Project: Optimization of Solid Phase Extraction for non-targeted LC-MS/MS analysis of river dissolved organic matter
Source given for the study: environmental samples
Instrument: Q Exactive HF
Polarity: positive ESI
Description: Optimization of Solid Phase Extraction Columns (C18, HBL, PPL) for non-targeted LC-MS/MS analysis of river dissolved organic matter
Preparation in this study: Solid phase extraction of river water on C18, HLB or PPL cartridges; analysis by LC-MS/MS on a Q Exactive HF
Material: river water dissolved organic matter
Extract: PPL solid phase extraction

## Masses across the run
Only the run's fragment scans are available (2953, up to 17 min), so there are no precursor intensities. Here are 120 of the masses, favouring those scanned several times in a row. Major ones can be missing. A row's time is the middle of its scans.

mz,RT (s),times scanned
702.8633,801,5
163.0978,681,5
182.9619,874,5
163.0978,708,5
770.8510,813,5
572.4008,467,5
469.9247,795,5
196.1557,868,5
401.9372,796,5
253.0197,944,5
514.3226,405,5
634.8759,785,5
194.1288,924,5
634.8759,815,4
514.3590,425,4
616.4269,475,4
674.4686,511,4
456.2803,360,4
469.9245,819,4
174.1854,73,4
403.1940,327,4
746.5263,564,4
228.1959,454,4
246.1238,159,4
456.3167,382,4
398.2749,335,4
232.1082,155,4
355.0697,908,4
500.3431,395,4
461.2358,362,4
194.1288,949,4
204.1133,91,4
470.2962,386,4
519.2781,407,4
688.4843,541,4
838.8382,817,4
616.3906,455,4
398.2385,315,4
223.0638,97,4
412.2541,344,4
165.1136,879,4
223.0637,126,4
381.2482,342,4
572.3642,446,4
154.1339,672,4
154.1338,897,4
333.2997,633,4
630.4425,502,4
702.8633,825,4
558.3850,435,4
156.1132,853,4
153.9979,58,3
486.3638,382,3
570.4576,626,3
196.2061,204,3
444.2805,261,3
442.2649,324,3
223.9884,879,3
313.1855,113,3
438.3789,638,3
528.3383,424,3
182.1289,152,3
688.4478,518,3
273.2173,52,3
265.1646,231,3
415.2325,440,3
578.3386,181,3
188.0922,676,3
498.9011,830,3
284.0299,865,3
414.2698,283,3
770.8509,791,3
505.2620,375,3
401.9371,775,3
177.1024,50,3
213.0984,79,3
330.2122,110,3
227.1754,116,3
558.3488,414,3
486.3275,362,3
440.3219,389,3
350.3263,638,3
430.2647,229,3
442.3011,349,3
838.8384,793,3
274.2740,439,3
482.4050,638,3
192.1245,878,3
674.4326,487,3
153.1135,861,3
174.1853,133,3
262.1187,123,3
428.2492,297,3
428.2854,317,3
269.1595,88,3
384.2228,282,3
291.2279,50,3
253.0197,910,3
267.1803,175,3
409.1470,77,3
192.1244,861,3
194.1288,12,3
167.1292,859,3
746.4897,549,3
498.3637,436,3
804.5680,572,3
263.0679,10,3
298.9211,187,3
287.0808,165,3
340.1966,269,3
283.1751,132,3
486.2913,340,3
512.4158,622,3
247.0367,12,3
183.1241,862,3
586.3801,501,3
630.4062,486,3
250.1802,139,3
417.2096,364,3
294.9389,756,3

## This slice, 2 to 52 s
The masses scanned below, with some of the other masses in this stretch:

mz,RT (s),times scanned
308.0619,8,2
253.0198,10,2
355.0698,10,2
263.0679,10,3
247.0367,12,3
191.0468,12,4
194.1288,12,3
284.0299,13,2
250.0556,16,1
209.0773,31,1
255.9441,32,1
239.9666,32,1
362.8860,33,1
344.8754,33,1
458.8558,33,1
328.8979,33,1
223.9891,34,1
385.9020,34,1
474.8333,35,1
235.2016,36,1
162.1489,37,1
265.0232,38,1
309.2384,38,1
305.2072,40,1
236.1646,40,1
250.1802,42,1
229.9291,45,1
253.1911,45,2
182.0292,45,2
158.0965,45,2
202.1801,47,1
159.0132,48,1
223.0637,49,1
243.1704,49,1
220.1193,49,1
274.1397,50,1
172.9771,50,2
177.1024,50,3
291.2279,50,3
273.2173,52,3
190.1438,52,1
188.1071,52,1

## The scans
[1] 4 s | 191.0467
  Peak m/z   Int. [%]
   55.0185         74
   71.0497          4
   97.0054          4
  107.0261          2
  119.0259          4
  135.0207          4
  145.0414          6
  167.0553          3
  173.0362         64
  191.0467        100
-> Tentative composition C7H12O4P+.
Peak assignments: 55.0185: C3H3O+; 71.0497: C4H7O+; 97.0054: CH6O3P+; 135.0207: C4H8O3P+; 173.0362: C7H10O3P+; 191.0467: C7H12O4P+ precursor

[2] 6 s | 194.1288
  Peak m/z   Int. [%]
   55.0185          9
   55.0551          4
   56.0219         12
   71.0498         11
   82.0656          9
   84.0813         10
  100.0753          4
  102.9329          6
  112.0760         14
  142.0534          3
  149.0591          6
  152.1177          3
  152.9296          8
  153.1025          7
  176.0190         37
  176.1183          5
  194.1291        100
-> Tentative composition C10H16N3O+. This spectrum alone may not be enough to confirm it.
Peak assignments: 55.0185: C3H3O+; 55.0551: C4H7+; 71.0498: C4H7O+; 82.0656: C5H8N+; 84.0813: C5H10N+; 100.0753: C5H10NO+; 112.0760: C6H10NO+; 152.1177: C8H14N3+; 153.1025: C8H13N2O+; 176.1183: C10H14N3+; 194.1291: C10H16N3O+ precursor
Chance of each structure for C10H15N3O [M+H]+: Sabcomeline, CON=C(C#N)C1CN2CCC1CC2 0.13; 3-[2-cyanoethyl(4-oxobutyl)amino]propanenitrile, N#CCCN(CCC#N)CCCC=O 0.03; other 0.84

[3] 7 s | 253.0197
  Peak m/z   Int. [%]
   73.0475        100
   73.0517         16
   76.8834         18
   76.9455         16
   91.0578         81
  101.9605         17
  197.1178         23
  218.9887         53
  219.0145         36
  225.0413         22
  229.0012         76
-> Likely iron adduct ion: FeC7H17O4S+. This scan alone may not settle the call.

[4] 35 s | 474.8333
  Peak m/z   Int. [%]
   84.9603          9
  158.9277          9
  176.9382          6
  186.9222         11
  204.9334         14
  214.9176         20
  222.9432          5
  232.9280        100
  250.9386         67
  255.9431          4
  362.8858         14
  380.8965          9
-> Reads as inorganic or metal-containing ion.

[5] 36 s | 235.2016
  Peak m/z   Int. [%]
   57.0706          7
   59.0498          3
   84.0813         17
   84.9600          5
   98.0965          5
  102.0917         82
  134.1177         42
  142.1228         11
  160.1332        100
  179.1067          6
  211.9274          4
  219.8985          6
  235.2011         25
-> [M+H]+ of C11H26N2O3; best candidate, uncertain: 1-[2-[bis(2-hydroxypropyl)amino]ethylamino]propan-2-ol, CC(O)CNCCN(CC(C)O)CC(C)O.
Peak assignments: 57.0706: C4H9+; 84.0813: C5H10N+; 98.0965: C6H12N+; 102.0917: C5H12NO+; 134.1177: C6H16NO2+; 142.1228: C8H16NO+; 160.1332: C8H18NO2+; 235.2011: C11H27N2O3+ precursor
Chance of each structure for C11H26N2O3 [M+H]+: 1-[2-[bis(2-hydroxypropyl)amino]ethylamino]propan-2-ol, CC(O)CNCCN(CC(C)O)CC(C)O 0.59; other 0.41

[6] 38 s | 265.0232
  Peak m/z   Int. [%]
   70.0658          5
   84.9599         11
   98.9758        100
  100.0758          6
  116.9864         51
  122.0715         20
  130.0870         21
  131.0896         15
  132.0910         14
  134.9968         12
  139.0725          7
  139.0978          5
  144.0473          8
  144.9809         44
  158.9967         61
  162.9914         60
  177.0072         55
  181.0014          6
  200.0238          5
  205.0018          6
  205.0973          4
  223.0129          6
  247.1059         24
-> Likely calcium adduct ion: CaC7H13O8+.

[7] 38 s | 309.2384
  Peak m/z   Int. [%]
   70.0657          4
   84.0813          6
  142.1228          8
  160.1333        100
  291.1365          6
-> Likely formula C14H32N2O5 ([M+H]+, ion C14H33N2O5+). Class: Organonitrogen compounds.
Peak assignments: 70.0657: C4H8N+; 84.0813: C5H10N+; 142.1228: C8H16NO+; 160.1333: C8H18NO2+
Chance of each structure for C14H32N2O5 [M+H]+: CC(O)CN(CCN(CC(C)O)CC(O)CO)CC(C)O (in silico) 0.15; other 0.85

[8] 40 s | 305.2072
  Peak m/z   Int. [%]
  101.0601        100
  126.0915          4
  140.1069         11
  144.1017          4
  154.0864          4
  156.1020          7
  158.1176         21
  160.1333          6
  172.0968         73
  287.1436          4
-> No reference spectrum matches. Tentative formulas, best first: C14H29N2O5+ 0.53. Top candidate: [M+H]+ of C14H28N2O5. Under C14H29N2O5+: assigned ions: 172.0968 C8H14NO3+, 160.1333 C8H18NO2+, 158.1176 C8H16NO2+, 156.1020 C8H14NO2+, 144.1017 C7H14NO2+, 140.1069 C8H14NO+, 101.0601 C5H9O2+.

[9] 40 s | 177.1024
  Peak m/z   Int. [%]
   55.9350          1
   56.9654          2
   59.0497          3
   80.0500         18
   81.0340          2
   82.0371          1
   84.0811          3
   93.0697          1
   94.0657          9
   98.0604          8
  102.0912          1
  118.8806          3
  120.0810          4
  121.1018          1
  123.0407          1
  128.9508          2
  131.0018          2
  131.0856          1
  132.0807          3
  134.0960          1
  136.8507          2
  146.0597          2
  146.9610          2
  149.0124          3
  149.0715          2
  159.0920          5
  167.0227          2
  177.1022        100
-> [M+H]+ of C10H12N2O; best candidate, uncertain: cotinine, CN1C(=O)CCC1c1cccnc1. This scan alone may not settle the call.
Peak assignments: 59.0497: C3H7O+; 80.0500: C5H6N+; 81.0340: C5H5O+; 84.0811: C5H10N+; 93.0697: C7H9+; 94.0657: C6H8N+; 98.0604: C5H8NO+; 120.0810: C8H10N+; 121.1018: C9H13+; 132.0807: C9H10N+; 134.0960: C9H12N+; 146.0597: C9H8NO+; 149.0715: C8H9N2O+; 159.0920: C10H11N2+; 177.1022: C10H13N2O+ precursor
Chance of each structure for C10H12N2O [M+H]+: cotinine, CN1C(=O)CCC1c1cccnc1 0.54; other 0.46

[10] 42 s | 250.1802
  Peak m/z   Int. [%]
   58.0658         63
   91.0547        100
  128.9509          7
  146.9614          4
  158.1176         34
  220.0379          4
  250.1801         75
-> Likely formula C15H24NO2 ([M]+, ion C15H24NO2+). Class: Benzene and substituted derivatives.
Peak assignments: 58.0658: C3H8N+; 91.0547: C7H7+; 158.1176: C8H16NO2+; 250.1801: C15H24NO2+ precursor
Chance of each structure for C15H24NO2 [M]+: C[N+](C)(CCCCCC(=O)O)Cc1ccccc1 (in silico) 0.23; other 0.77

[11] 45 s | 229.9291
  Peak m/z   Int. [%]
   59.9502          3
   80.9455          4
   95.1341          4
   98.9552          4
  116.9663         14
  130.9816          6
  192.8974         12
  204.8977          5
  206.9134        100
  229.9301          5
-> Reads as inorganic or metal-containing ion.

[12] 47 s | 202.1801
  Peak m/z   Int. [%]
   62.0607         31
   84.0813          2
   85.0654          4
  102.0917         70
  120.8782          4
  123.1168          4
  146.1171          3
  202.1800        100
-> [M+H]+ of C11H23NO2, probably 4-Hydroxy-1-(2-hydroxyethyl)-2,2,6,6-tetramethylpiperidine, CC1(C)CC(O)CC(C)(C)N1CCO. Class: Piperidines.
Peak assignments: 62.0607: C2H8NO+; 85.0654: C5H9O+; 102.0917: C5H12NO+; 123.1168: C9H15+; 146.1171: C7H16NO2+; 202.1800: C11H24NO2+ precursor
Chance of each structure for C11H23NO2 [M+H]+: 4-Hydroxy-1-(2-hydroxyethyl)-2,2,6,6-tetramethylpiperidine, CC1(C)CC(O)CC(C)(C)N1CCO 0.78; 1-(2-hydroxyethyl)-2,2,5,6-tetramethylpiperidin-4-ol, CC1C(O)CC(C)(C)N(CCO)C1C 0.04; 1-(2-hydroxyethyl)-2,2,5,5-tetramethylpiperidin-4-ol, CC1(C)CN(CCO)C(C)(C)CC1O 0.04; other 0.14

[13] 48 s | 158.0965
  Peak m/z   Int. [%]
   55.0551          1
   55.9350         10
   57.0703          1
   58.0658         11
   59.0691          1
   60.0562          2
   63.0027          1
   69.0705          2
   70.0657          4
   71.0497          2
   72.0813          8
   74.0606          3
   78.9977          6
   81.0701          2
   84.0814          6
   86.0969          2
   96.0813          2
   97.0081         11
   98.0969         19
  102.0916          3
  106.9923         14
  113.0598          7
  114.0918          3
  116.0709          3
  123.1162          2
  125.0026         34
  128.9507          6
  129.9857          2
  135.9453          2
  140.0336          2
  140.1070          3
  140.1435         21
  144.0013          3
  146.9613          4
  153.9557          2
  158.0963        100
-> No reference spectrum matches. No confident formula. Fragments with one fitting formula: 96.0813 C6H10N+, 84.0814 C5H10N+.

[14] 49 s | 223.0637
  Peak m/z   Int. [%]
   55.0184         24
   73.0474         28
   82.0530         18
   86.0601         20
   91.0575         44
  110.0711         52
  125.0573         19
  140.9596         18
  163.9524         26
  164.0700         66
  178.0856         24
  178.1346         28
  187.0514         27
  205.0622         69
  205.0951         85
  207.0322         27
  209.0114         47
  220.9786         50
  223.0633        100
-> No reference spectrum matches. No confident formula. Fragments with one fitting formula: 110.0711 C5H8N3+, 55.0184 C3H3O+.

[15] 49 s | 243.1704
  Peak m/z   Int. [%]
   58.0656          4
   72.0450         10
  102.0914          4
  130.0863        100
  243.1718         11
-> Tentative composition C12H23N2O3+.
Peak assignments: 72.0450: C3H6NO+; 130.0863: C6H12NO2+; 243.1718: C12H23N2O3+ precursor

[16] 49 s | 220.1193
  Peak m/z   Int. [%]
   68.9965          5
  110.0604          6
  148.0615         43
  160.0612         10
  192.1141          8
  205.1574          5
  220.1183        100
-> [M+H]+ of C10H13N5O; best candidate, uncertain: Zeatin, CC(=CCNc1nc[nH]c2ncnc1-2)CO.
Peak assignments: 110.0604: C6H8NO+; 148.0615: C6H6N5+; 160.0612: C7H6N5+; 220.1183: C10H14N5O+ precursor
Chance of each structure for C10H13N5O [M+H]+: Zeatin, CC(=CCNc1nc[nH]c2ncnc1-2)CO 0.61; other 0.39

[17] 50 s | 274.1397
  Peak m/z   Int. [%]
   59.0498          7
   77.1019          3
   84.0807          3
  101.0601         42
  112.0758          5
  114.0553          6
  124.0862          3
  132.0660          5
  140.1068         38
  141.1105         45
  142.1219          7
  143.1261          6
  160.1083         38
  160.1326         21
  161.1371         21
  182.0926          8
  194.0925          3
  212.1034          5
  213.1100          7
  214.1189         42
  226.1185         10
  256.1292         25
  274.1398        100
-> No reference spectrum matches. No confident formula. Mass differences fit H2O to 256.1292, C2H4O2 to 214.1189. Fragments with one fitting formula: 160.1083 C6H14N3O2+, 140.1068 C8H14NO+, 132.0660 C5H10NO3+, 114.0553 C5H8NO2+, 112.0758 C6H10NO+, 101.0601 C5H9O2+, 84.0807 C5H10N+.

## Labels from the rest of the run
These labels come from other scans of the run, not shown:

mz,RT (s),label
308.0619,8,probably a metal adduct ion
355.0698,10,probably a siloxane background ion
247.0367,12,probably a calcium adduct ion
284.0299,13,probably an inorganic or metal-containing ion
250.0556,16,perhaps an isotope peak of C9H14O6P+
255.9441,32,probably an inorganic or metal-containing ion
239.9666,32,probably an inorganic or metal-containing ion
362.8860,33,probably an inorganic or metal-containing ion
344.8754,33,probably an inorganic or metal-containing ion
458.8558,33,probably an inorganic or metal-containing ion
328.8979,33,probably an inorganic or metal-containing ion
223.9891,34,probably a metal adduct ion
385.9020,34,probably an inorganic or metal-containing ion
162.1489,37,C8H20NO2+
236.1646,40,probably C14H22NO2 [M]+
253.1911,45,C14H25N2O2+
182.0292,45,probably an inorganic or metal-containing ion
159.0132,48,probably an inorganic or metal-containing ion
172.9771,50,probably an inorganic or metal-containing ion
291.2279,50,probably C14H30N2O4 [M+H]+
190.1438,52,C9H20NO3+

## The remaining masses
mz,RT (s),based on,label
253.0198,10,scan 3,probably an iron adduct ion
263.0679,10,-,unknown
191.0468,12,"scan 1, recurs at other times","tentatively C7H12O4P+ (perhaps background, or a peak's tail)"
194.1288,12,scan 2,tentatively C10H16N3O+
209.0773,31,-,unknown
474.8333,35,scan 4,probably an inorganic or metal-containing ion
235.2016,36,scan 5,"tentatively 1-[2-[bis(2-hydroxypropyl)amino]ethylamino]propan-2-ol, C11H26N2O3 [M+H]+, usually a lab contaminant"
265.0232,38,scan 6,probably a calcium adduct ion
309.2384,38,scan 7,probably C14H32N2O5 [M+H]+
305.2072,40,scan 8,unknown
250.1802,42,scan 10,probably C15H24NO2 [M]+
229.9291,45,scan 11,probably an inorganic or metal-containing ion
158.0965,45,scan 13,unknown
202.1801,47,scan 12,"likely 4-Hydroxy-1-(2-hydroxyethyl)-2,2,6,6-tetramethylpiperidine, C11H23NO2 [M+H]+, usually a lab contaminant"
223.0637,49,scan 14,unknown
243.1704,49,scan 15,tentatively C12H23N2O3+
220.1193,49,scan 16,"tentatively Zeatin, C10H13N5O [M+H]+"
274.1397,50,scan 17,unknown
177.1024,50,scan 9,"tentatively cotinine, C10H12N2O [M+H]+"
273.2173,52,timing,probably [M+H-H2O]+ of the molecule that gives 291.2279 (C14H30N2O4)
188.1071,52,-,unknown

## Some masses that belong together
- At 50 s, 2 masses probably come from one molecule, C14H30N2O4: 291.2279 [M+H]+ and 273.2173 [M+H-H2O]+.